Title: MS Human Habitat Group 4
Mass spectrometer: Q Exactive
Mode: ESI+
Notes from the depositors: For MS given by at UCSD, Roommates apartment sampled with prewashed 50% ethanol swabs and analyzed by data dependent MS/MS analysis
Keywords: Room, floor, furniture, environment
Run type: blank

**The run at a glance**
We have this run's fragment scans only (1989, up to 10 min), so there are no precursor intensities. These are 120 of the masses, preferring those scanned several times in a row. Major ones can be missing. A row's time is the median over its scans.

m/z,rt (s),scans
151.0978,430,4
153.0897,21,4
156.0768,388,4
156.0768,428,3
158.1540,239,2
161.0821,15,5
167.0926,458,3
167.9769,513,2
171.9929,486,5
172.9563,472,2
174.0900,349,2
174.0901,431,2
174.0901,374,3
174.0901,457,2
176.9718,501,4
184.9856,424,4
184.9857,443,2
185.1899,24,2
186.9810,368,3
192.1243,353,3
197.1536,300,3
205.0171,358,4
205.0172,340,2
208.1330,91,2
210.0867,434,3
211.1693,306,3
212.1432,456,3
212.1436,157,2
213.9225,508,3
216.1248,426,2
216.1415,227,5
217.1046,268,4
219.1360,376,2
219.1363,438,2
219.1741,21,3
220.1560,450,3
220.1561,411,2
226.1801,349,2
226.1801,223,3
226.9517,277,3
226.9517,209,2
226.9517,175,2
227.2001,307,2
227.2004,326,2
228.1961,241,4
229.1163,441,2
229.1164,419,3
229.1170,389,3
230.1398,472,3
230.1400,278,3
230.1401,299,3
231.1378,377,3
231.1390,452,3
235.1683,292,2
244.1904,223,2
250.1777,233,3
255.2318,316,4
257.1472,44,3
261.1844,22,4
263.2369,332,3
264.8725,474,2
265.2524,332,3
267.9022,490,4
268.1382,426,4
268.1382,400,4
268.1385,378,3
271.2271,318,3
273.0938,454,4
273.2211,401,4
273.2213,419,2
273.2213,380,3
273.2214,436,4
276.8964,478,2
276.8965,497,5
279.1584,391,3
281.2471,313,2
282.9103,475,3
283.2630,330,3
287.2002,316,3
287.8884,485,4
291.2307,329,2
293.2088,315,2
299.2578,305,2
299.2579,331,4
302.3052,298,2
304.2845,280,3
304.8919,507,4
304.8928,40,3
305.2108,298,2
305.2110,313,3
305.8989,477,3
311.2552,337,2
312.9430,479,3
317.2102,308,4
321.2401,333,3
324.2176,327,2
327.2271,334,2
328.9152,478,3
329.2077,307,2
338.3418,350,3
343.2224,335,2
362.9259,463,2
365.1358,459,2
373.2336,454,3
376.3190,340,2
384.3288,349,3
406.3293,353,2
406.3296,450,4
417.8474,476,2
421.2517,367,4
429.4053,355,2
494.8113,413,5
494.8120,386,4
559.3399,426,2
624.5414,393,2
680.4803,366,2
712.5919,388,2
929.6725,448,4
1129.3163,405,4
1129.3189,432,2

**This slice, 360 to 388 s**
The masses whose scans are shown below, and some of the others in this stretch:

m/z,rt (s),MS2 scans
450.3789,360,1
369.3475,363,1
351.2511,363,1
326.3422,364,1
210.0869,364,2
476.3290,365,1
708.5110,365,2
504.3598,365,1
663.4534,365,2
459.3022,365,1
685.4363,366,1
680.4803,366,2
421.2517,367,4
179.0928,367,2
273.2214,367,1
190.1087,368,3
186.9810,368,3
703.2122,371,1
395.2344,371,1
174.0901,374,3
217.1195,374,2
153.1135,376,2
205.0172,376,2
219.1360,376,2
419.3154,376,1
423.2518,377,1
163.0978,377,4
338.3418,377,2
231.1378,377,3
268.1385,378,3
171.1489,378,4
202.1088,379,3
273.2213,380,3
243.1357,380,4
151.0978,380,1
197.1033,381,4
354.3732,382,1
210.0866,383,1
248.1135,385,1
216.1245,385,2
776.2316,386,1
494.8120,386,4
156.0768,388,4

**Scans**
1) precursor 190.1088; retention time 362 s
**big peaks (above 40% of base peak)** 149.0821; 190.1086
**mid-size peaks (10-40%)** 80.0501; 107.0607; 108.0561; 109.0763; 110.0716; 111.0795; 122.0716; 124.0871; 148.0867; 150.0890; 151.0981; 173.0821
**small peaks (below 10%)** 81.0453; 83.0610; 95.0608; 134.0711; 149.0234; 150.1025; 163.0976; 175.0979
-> Ion formula C9H12N5+; adduct and structure open. (p = 0.97).
Peak formulas, by exact mass:
- 80.0501 C5H6N+
- 81.0453 C4H5N2+
- 83.0610 C4H7N2+
- 95.0608 C5H7N2+ (loss of C4H5N3)
- 107.0607 C6H7N2+ (loss of C3H5N3)
- 108.0561 C5H6N3+ (loss of C4H6N2)
- 109.0763 C6H9N2+ (loss of C3H3N3)
- 110.0716 C5H8N3+ (loss of C4H4N2)
- 122.0716 C6H8N3+ (loss of C3H4N2)
- 124.0871 C6H10N3+ (loss of C3H2N2)
- 134.0711 C7H8N3+ (loss of C2H4N2)
- 148.0867 C8H10N3+ (loss of CH2N2)
- 149.0821 C7H9N4+ (loss of C2H3N)
- 150.1025 C8H12N3+ (loss of CN2)
- 151.0981 C7H11N4+ (loss of C2HN)
- 163.0976 C8H11N4+ (loss of HCN)
- 173.0821 C9H9N4+ (loss of NH3)
- 190.1086 C9H12N5+ precursor

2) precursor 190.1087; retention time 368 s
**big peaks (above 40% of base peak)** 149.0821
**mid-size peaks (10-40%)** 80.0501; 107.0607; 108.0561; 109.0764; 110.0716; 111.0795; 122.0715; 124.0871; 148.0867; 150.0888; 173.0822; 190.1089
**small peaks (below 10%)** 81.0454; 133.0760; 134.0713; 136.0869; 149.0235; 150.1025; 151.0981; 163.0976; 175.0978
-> Ion formula C9H12N5+; adduct and structure open. (p = 0.97).
Peak formulas, by exact mass:
- 80.0501 C5H6N+
- 81.0454 C4H5N2+
- 107.0607 C6H7N2+ (loss of C3H5N3)
- 108.0561 C5H6N3+ (loss of C4H6N2)
- 109.0764 C6H9N2+ (loss of C3H3N3)
- 110.0716 C5H8N3+ (loss of C4H4N2)
- 122.0715 C6H8N3+ (loss of C3H4N2)
- 124.0871 C6H10N3+ (loss of C3H2N2)
- 133.0760 C8H9N2+ (loss of CH3N3)
- 134.0713 C7H8N3+ (loss of C2H4N2)
- 136.0869 C7H10N3+ (loss of C2H2N2)
- 148.0867 C8H10N3+ (loss of CH2N2)
- 149.0821 C7H9N4+ (loss of C2H3N)
- 150.1025 C8H12N3+ (loss of CN2)
- 151.0981 C7H11N4+ (loss of C2HN)
- 163.0976 C8H11N4+ (loss of HCN)
- 173.0822 C9H9N4+ (loss of NH3)
- 190.1089 C9H12N5+ precursor

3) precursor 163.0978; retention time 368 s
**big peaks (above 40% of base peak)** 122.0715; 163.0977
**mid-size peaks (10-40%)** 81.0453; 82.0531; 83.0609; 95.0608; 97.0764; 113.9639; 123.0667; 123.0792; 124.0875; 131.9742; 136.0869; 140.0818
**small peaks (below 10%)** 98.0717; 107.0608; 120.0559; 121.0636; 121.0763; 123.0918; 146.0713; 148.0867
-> Ion formula C8H11N4+; adduct and structure open. (p = 1.00).
Peak formulas, by exact mass:
- 81.0453 C4H5N2+ (loss of C4H6N2)
- 83.0609 C4H7N2+ (loss of C4H4N2)
- 95.0608 C5H7N2+ (loss of C3H4N2)
- 97.0764 C5H9N2+ (loss of C3H2N2)
- 98.0717 C4H8N3+ (loss of C4H3N)
- 107.0608 C6H7N2+ (loss of C2H4N2)
- 120.0559 C6H6N3+ (loss of C2H5N)
- 121.0763 C7H9N2+ (loss of CH2N2)
- 122.0715 C6H8N3+ (loss of C2H3N)
- 123.0667 C5H7N4+ (loss of C3H4)
- 123.0792 C6H9N3+•
- 123.0918 C7H11N2+ (loss of CN2)
- 124.0875 C6H10N3+ (loss of C2HN)
- 136.0869 C7H10N3+ (loss of HCN)
- 146.0713 C8H8N3+ (loss of NH3)
- 163.0977 C8H11N4+ precursor

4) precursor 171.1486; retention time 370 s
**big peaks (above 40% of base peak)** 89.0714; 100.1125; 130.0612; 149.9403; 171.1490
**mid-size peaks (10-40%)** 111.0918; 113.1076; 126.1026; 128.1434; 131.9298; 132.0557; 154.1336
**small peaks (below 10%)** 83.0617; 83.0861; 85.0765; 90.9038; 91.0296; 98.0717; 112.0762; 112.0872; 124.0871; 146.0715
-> Best ion formula, uncertain: C9H19N2O+.

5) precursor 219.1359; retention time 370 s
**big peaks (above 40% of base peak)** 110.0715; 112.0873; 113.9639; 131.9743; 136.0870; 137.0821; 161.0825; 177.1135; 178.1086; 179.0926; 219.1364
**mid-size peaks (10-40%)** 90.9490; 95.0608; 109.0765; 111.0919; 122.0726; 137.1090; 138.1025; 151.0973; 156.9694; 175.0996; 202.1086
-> Ion formula C10H15N6+; adduct and structure open. (p = 0.97).
Peak formulas, by exact mass:
- 95.0608 C5H7N2+
- 109.0765 C6H9N2+
- 110.0715 C5H8N3+
- 111.0919 C6H11N2+
- 112.0873 C5H10N3+
- 122.0726 C6H8N3+ (loss of C4H7N3)
- 136.0870 C7H10N3+ (loss of C3H5N3)
- 137.0821 C6H9N4+ (loss of C4H6N2)
- 138.1025 C7H12N3+ (loss of C3H3N3)
- 151.0973 C7H11N4+ (loss of C3H4N2)
- 161.0825 C8H9N4+ (loss of C2H6N2)
- 178.1086 C8H12N5+ (loss of C2H3N)
- 202.1086 C10H12N5+ (loss of NH3)
- 219.1364 C10H15N6+ precursor

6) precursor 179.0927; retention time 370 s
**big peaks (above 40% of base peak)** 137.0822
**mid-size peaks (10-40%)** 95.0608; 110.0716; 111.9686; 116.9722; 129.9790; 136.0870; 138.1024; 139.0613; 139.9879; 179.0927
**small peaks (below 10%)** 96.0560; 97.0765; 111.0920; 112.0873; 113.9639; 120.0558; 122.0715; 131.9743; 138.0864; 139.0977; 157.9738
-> C8H11N4O+; most likely C8H10N4O as [M+H]+. No structure assigned. (p = 0.82).
Peak formulas, by exact mass:
- 95.0608 C5H7N2+ (loss of C3H4N2O)
- 96.0560 C4H6N3+ (loss of C4H5NO)
- 97.0765 C5H9N2+ (loss of C3H2N2O)
- 110.0716 C5H8N3+ (loss of C3H3NO)
- 111.0920 C6H11N2+ (loss of C2N2O)
- 112.0873 C5H10N3+ (loss of C3HNO)
- 120.0558 C6H6N3+ (loss of C2H5NO)
- 122.0715 C6H8N3+ (loss of C2H3NO)
- 136.0870 C7H10N3+ (loss of HNCO)
- 137.0822 C6H9N4+ (loss of C2H2O)
- 139.0613 C5H7N4O+ (loss of C3H4)
- 179.0927 C8H11N4O+ precursor

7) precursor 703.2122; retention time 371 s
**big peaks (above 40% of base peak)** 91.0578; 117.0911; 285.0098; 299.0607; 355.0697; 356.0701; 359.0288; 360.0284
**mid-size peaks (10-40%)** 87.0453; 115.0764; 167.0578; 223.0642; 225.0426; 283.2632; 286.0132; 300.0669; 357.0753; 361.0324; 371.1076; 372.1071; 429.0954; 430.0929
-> Likely siloxane background ion. (p = 0.95)

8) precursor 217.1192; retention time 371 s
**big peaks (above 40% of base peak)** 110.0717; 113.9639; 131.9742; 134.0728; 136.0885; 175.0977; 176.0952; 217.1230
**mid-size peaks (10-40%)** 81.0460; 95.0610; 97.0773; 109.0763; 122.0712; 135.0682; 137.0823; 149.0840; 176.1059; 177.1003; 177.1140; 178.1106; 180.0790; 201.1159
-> Low-mass fragments fit 137.0823 C6H9N4+, 122.0712 C6H8N3+, 110.0717 C5H8N3+, 109.0763 C6H9N2+, 95.0610 C5H7N2+. No formula scored well. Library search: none.

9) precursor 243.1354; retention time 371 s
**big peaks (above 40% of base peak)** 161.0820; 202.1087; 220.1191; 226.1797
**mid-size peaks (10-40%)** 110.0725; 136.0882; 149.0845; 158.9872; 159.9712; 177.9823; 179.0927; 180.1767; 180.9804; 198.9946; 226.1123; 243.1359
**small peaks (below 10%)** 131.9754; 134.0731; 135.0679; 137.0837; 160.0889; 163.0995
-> Ion formula C12H15N6+; adduct and structure open. Another ion of the same compound would help confirm this.

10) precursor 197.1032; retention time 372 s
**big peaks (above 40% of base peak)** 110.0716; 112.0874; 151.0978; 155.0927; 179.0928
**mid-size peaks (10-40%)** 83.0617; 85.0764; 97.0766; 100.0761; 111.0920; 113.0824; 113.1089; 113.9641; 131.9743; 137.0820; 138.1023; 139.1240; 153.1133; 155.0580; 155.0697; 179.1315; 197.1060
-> C8H13N4O2+; most likely C8H12N4O2 as [M+H]+. No structure assigned. (p = 0.84).
Peak formulas, by exact mass:
- 85.0764 C4H9N2+
- 97.0766 C5H9N2+
- 100.0761 C5H10NO+ (loss of C3H3N3O)
- 110.0716 C5H8N3+ (loss of C3H5NO2)
- 111.0920 C6H11N2+ (loss of C2H2N2O2)
- 112.0874 C5H10N3+ (loss of C3H3NO2)
- 113.0824 C4H9N4+ (loss of C4H4O2)
- 137.0820 C6H9N4+ (loss of C2H4O2)
- 138.1023 C7H12N3+ (loss of CHNO2)
- 151.0978 C7H11N4+ (loss of CH2O2)
- 153.1133 C7H13N4+ (loss of CO2)
- 155.0697 C6H9N3O2+•
- 155.0927 C6H11N4O+ (loss of C2H2O)
- 179.0928 C8H11N4O+ (loss of H2O)
- 197.1060 C8H13N4O2+ precursor
Possible structures for C8H12N4O2 [M+H]+ (probability):
- 2-acetamido-3-(1H-imidazol-5-yl)propanamide, CC(=O)NC(Cc1cnc[nH]1)C(N)=O, p=0.09
- N-acetyl-2-amino-3-(1H-imidazol-5-yl)propanamide, CC(=O)NC(=O)C(N)Cc1cnc[nH]1, p=0.06
- CC(=N)NC(Cc1cnc[nH]1)C(=O)O (in silico), p=0.03
- not listed, p=0.82

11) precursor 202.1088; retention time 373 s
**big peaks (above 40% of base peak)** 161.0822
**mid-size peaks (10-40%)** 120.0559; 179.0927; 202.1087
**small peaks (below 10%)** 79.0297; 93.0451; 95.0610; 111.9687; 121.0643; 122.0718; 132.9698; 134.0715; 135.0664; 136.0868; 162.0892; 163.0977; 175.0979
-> Ion formula C10H12N5+; adduct and structure open. (p = 0.99).
Peak formulas, by exact mass:
- 79.0297 C4H3N2+
- 93.0451 C5H5N2+
- 95.0610 C5H7N2+
- 120.0559 C6H6N3+ (loss of C4H6N2)
- 122.0718 C6H8N3+ (loss of C4H4N2)
- 134.0715 C7H8N3+ (loss of C3H4N2)
- 135.0664 C6H7N4+ (loss of C4H5N)
- 136.0868 C7H10N3+ (loss of C3H2N2)
- 161.0822 C8H9N4+ (loss of C2H3N)
- 163.0977 C8H11N4+ (loss of C2HN)
- 175.0979 C9H11N4+ (loss of HCN)
- 202.1087 C10H12N5+ precursor

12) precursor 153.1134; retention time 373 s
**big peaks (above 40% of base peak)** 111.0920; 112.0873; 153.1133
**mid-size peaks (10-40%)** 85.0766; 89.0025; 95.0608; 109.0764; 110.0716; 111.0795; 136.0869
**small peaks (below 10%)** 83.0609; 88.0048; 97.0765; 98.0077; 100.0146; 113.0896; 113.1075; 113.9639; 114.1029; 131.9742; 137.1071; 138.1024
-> Ion formula C7H13N4+; adduct and structure open. (p = 1.00).
Peak formulas, by exact mass:
- 83.0609 C4H7N2+ (loss of C3H6N2)
- 85.0766 C4H9N2+ (loss of C3H4N2)
- 95.0608 C5H7N2+ (loss of C2H6N2)
- 97.0765 C5H9N2+ (loss of C2H4N2)
- 109.0764 C6H9N2+ (loss of CH4N2)
- 110.0716 C5H8N3+ (loss of C2H5N)
- 111.0920 C6H11N2+ (loss of CH2N2)
- 112.0873 C5H10N3+ (loss of C2H3N)
- 113.1075 C6H13N2+ (loss of CN2)
- 114.1029 C5H12N3+ (loss of C2HN)
- 136.0869 C7H10N3+ (loss of NH3)
- 153.1133 C7H13N4+ precursor

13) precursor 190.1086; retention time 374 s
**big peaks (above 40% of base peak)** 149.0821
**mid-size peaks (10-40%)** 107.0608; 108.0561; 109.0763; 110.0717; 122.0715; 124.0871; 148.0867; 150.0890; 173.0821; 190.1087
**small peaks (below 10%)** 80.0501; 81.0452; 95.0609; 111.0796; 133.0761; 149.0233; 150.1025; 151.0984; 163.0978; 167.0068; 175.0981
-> Ion formula C9H12N5+; adduct and structure open. (p = 0.97).
Peak formulas, by exact mass:
- 80.0501 C5H6N+
- 81.0452 C4H5N2+
- 95.0609 C5H7N2+ (loss of C4H5N3)
- 107.0608 C6H7N2+ (loss of C3H5N3)
- 108.0561 C5H6N3+ (loss of C4H6N2)
- 109.0763 C6H9N2+ (loss of C3H3N3)
- 110.0717 C5H8N3+ (loss of C4H4N2)
- 122.0715 C6H8N3+ (loss of C3H4N2)
- 124.0871 C6H10N3+ (loss of C3H2N2)
- 133.0761 C8H9N2+ (loss of CH3N3)
- 148.0867 C8H10N3+ (loss of CH2N2)
- 149.0821 C7H9N4+ (loss of C2H3N)
- 150.1025 C8H12N3+ (loss of CN2)
- 151.0984 C7H11N4+ (loss of C2HN)
- 163.0978 C8H11N4+ (loss of HCN)
- 173.0821 C9H9N4+ (loss of NH3)
- 190.1087 C9H12N5+ precursor

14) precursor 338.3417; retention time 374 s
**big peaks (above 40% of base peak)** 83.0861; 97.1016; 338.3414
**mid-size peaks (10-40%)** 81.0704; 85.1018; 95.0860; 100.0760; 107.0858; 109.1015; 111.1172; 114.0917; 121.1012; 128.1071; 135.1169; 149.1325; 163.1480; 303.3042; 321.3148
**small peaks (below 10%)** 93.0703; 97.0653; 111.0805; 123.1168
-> C22H44NO+; most likely C22H43NO as [M+H]+. No structure assigned. (p = 0.98). Class: Fatty Acyls.
Peak formulas, by exact mass:
- 81.0704 C6H9+
- 83.0861 C6H11+
- 85.1018 C6H13+
- 93.0703 C7H9+
- 95.0860 C7H11+
- 97.0653 C6H9O+
- 97.1016 C7H13+
- 100.0760 C5H10NO+
- 107.0858 C8H11+
- 109.1015 C8H13+
- 111.0805 C7H11O+
- 111.1172 C8H15+
- 114.0917 C6H12NO+
- 121.1012 C9H13+
- 123.1168 C9H15+
- 128.1071 C7H14NO+
- 135.1169 C10H15+
- 149.1325 C11H17+
- 163.1480 C12H19+
- 338.3414 C22H44NO+ precursor

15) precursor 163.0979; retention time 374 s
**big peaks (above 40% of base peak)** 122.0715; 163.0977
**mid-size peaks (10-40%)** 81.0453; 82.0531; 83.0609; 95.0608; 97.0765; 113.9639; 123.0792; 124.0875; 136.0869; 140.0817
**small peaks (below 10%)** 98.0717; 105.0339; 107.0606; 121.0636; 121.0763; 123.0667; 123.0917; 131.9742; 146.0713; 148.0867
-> Ion formula C8H11N4+; adduct and structure open. (p = 1.00).
Peak formulas, by exact mass:
- 81.0453 C4H5N2+ (loss of C4H6N2)
- 83.0609 C4H7N2+ (loss of C4H4N2)
- 95.0608 C5H7N2+ (loss of C3H4N2)
- 97.0765 C5H9N2+ (loss of C3H2N2)
- 98.0717 C4H8N3+ (loss of C4H3N)
- 107.0606 C6H7N2+ (loss of C2H4N2)
- 121.0763 C7H9N2+ (loss of CH2N2)
- 122.0715 C6H8N3+ (loss of C2H3N)
- 123.0667 C5H7N4+ (loss of C3H4)
- 123.0792 C6H9N3+•
- 123.0917 C7H11N2+ (loss of CN2)
- 124.0875 C6H10N3+ (loss of C2HN)
- 136.0869 C7H10N3+ (loss of HCN)
- 146.0713 C8H8N3+ (loss of NH3)
- 163.0977 C8H11N4+ precursor

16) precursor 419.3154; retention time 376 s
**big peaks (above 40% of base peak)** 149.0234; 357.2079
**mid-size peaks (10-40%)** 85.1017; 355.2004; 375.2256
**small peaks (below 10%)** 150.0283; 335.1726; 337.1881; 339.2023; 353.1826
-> [M+H]+ of C26H42O4; a weak lead is Diisononyl phthalate, CC(C)CCCCCCOC(=O)c1ccccc1C(=O)OCCCCCCC(C)C or something close to it. (p = 0.56). Class: Benzene and substituted derivatives.
Peak formulas, by exact mass:
- 85.1017 C6H13+
- 149.0234 C8H5O3+

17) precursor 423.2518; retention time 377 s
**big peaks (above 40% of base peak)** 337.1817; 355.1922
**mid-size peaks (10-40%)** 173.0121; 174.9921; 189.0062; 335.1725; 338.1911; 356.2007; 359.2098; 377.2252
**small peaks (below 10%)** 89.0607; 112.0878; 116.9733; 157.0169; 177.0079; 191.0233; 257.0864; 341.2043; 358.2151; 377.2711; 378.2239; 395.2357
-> Best ion formula, uncertain: C27H35O4+. Possibly formed in the source. (p = 0.70).
Peak formulas, by exact mass:
- 337.1817 C22H25O3+ (loss of C5H10O)
- 355.1922 C22H27O4+ (loss of C5H8)

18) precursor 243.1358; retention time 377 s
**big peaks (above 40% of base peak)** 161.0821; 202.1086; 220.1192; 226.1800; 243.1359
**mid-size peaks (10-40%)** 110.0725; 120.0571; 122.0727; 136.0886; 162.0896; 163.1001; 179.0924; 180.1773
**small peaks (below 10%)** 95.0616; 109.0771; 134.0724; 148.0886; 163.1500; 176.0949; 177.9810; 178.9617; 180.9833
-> Ion formula C12H15N6+; adduct and structure open. Another ion of the same compound would help confirm this. (p = 0.94).
Peak formulas, by exact mass:
- 95.0616 C5H7N2+
- 109.0771 C6H9N2+
- 110.0725 C5H8N3+
- 134.0724 C7H8N3+
- 161.0821 C8H9N4+ (loss of C4H6N2)
- 162.0896 C8H10N4+•
- 202.1086 C10H12N5+ (loss of C2H3N)
- 243.1359 C12H15N6+ precursor

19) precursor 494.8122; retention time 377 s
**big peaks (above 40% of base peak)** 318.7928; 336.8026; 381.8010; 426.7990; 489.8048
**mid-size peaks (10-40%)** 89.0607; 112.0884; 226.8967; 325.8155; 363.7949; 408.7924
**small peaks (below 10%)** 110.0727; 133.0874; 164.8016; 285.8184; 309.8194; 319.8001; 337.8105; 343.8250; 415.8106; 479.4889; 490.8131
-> Likely inorganic or metal-containing ion. (p = 0.80)

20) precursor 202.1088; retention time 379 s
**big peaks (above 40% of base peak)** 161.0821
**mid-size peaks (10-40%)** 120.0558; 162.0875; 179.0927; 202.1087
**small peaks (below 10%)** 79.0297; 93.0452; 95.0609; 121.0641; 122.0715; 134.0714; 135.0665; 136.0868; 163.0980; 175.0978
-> Ion formula C10H12N5+; adduct and structure open. (p = 0.99).
Peak formulas, by exact mass:
- 79.0297 C4H3N2+
- 93.0452 C5H5N2+
- 120.0558 C6H6N3+ (loss of C4H6N2)
- 122.0715 C6H8N3+ (loss of C4H4N2)
- 134.0714 C7H8N3+ (loss of C3H4N2)
- 135.0665 C6H7N4+ (loss of C4H5N)
- 136.0868 C7H10N3+ (loss of C3H2N2)
- 161.0821 C8H9N4+ (loss of C2H3N)
- 163.0980 C8H11N4+ (loss of C2HN)
- 175.0978 C9H11N4+ (loss of HCN)
- 202.1087 C10H12N5+ precursor

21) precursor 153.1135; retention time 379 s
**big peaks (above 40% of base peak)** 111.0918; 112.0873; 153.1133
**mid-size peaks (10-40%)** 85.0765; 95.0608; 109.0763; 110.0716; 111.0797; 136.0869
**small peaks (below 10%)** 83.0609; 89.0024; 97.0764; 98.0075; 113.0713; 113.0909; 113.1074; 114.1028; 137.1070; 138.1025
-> Ion formula C7H13N4+; adduct and structure open. (p = 1.00).
Peak formulas, by exact mass:
- 83.0609 C4H7N2+ (loss of C3H6N2)
- 85.0765 C4H9N2+ (loss of C3H4N2)
- 95.0608 C5H7N2+ (loss of C2H6N2)
- 97.0764 C5H9N2+ (loss of C2H4N2)
- 109.0763 C6H9N2+ (loss of CH4N2)
- 110.0716 C5H8N3+ (loss of C2H5N)
- 111.0918 C6H11N2+ (loss of CH2N2)
- 112.0873 C5H10N3+ (loss of C2H3N)
- 113.1074 C6H13N2+ (loss of CN2)
- 114.1028 C5H12N3+ (loss of C2HN)
- 136.0869 C7H10N3+ (loss of NH3)
- 153.1133 C7H13N4+ precursor

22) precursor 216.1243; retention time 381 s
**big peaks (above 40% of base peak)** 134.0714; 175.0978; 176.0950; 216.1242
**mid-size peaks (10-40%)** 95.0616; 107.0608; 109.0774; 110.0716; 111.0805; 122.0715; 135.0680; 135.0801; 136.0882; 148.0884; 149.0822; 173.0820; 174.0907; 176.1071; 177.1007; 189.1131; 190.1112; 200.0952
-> Best ion formula, uncertain: C11H14N5+. The call may need more than this one scan. (p = 0.80).
Peak formulas, by exact mass:
- 95.0616 C5H7N2+
- 107.0608 C6H7N2+
- 110.0716 C5H8N3+
- 122.0715 C6H8N3+ (loss of C5H6N2)
- 134.0714 C7H8N3+ (loss of C4H6N2)
- 135.0801 C7H9N3+•
- 136.0882 C7H10N3+ (loss of C4H4N2)
- 149.0822 C7H9N4+ (loss of C4H5N)
- 173.0820 C9H9N4+ (loss of C2H5N)
- 174.0907 C9H10N4+•
- 175.0978 C9H11N4+ (loss of C2H3N)
- 176.1071 C9H12N4+•
- 189.1131 C10H13N4+ (loss of HCN)
- 216.1242 C11H14N5+ precursor

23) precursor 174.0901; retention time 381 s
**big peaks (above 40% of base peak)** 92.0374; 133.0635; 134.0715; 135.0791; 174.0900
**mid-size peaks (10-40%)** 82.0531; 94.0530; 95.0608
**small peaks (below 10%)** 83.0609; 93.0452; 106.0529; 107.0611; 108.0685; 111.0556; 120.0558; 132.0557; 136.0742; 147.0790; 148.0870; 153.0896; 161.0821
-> Low-mass fragments fit 134.0715 C7H8N3+, 132.0557 C7H6N3+. No formula scored well. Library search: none.

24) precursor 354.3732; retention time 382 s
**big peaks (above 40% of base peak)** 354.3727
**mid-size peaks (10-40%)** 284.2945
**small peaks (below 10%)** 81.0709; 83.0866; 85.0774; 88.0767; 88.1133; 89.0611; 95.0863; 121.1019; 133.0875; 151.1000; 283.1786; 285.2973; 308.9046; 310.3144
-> Ion formula C23H48NO+; adduct and structure open.

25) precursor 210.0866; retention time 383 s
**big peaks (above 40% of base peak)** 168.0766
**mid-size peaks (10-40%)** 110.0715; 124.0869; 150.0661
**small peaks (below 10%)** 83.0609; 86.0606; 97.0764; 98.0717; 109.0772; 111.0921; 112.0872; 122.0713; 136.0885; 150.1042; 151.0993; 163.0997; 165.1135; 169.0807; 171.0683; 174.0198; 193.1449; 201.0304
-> Best ion formula, uncertain: C9H12N3O3+. (p = 0.85).
Peak formulas, by exact mass:
- 83.0609 C4H7N2+
- 86.0606 C4H8NO+
- 97.0764 C5H9N2+
- 98.0717 C4H8N3+
- 110.0715 C5H8N3+
- 111.0921 C6H11N2+ (loss of C3HNO3)
- 112.0872 C5H10N3+ (loss of C4H2O3)
- 122.0713 C6H8N3+ (loss of C3H4O3)
- 124.0869 C6H10N3+ (loss of C3H2O3)
- 150.0661 C7H8N3O+ (loss of C2H4O2)
- 168.0766 C7H10N3O2+ (loss of C2H2O)

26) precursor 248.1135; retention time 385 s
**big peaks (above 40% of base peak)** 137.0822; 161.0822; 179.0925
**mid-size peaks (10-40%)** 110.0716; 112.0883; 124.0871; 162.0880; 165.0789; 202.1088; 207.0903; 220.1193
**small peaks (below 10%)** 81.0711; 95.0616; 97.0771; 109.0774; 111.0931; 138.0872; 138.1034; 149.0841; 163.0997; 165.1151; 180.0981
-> Precursor loses CO to 220.1193, CH2O2 to 202.1088. Low-mass fragments fit 124.0871 C6H10N3+, 110.0716 C5H8N3+. No formula scored well. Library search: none.

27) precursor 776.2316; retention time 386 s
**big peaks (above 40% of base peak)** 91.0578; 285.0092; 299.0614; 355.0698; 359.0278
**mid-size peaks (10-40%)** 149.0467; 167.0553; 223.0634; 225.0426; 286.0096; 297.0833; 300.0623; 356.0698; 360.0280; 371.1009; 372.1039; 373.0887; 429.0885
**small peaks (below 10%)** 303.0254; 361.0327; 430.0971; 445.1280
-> Likely siloxane background ion. (p = 0.95)

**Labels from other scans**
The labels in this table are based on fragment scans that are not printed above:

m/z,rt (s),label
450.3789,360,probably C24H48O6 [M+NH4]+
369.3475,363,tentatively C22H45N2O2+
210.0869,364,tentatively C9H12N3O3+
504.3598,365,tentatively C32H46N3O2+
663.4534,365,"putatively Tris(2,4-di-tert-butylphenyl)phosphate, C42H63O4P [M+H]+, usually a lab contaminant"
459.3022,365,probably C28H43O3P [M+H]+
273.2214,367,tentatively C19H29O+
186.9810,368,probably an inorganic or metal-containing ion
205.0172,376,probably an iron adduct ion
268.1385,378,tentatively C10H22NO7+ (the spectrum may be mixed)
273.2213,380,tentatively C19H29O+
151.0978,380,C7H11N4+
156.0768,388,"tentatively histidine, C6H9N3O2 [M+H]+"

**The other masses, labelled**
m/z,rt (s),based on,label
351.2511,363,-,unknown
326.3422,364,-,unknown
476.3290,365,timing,probably [M+NH4]+ of the molecule that gives 459.3022 (C28H43O3P)
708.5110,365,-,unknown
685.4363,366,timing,"probably [M+Na]+ of the molecule that gives 663.4534 (putatively Tris(2,4-di-tert-butylphenyl)phosphate), usually a lab contaminant"
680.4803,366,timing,"probably [M+NH4]+ of the molecule that gives 663.4534 (putatively Tris(2,4-di-tert-butylphenyl)phosphate), usually a lab contaminant"
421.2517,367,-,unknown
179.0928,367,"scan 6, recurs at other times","probably C8H10N4O [M+H]+ (perhaps background, or a peak's tail)"
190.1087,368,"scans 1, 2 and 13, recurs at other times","C9H12N5+ (perhaps background, or a peak's tail)"
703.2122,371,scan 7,probably a siloxane background ion
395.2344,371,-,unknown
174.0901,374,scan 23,unknown
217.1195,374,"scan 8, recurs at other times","unknown (perhaps background, or a peak's tail)"
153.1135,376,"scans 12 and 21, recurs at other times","C7H13N4+ (perhaps background, or a peak's tail)"
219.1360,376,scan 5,C10H15N6+
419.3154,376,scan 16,"tentatively Diisononyl phthalate or an isomer, C26H42O4 [M+H]+, usually a lab contaminant"
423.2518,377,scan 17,tentatively C27H35O4+
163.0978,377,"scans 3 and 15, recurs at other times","C8H11N4+ (perhaps background, or a peak's tail)"
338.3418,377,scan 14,probably C22H43NO [M+H]+
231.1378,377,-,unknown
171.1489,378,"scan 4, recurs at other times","tentatively C9H19N2O+ (perhaps background, or a peak's tail)"
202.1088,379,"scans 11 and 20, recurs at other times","C10H12N5+ (perhaps background, or a peak's tail)"
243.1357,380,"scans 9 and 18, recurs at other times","probably C12H15N6+ (perhaps background, or a peak's tail)"
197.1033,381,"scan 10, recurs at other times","probably C8H12N4O2 [M+H]+ (perhaps background, or a peak's tail)"
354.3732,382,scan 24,probably C23H48NO+
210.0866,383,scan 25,tentatively C9H12N3O3+
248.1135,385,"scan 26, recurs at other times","unknown (perhaps background, or a peak's tail)"
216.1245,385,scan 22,tentatively C11H14N5+
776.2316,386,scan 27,probably a siloxane background ion
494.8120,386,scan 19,probably an inorganic or metal-containing ion

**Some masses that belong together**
- At 365 s, 3 masses probably come from one molecule, putatively Tris(2,4-di-tert-butylphenyl)phosphate (C42H63O4P), usually a lab contaminant: 663.4534 [M+H]+, 685.4363 [M+Na]+ and 680.4803 [M+NH4]+.
- At 365 s, 2 masses probably come from one molecule, C28H43O3P: 459.3022 [M+H]+ and 476.3290 [M+NH4]+.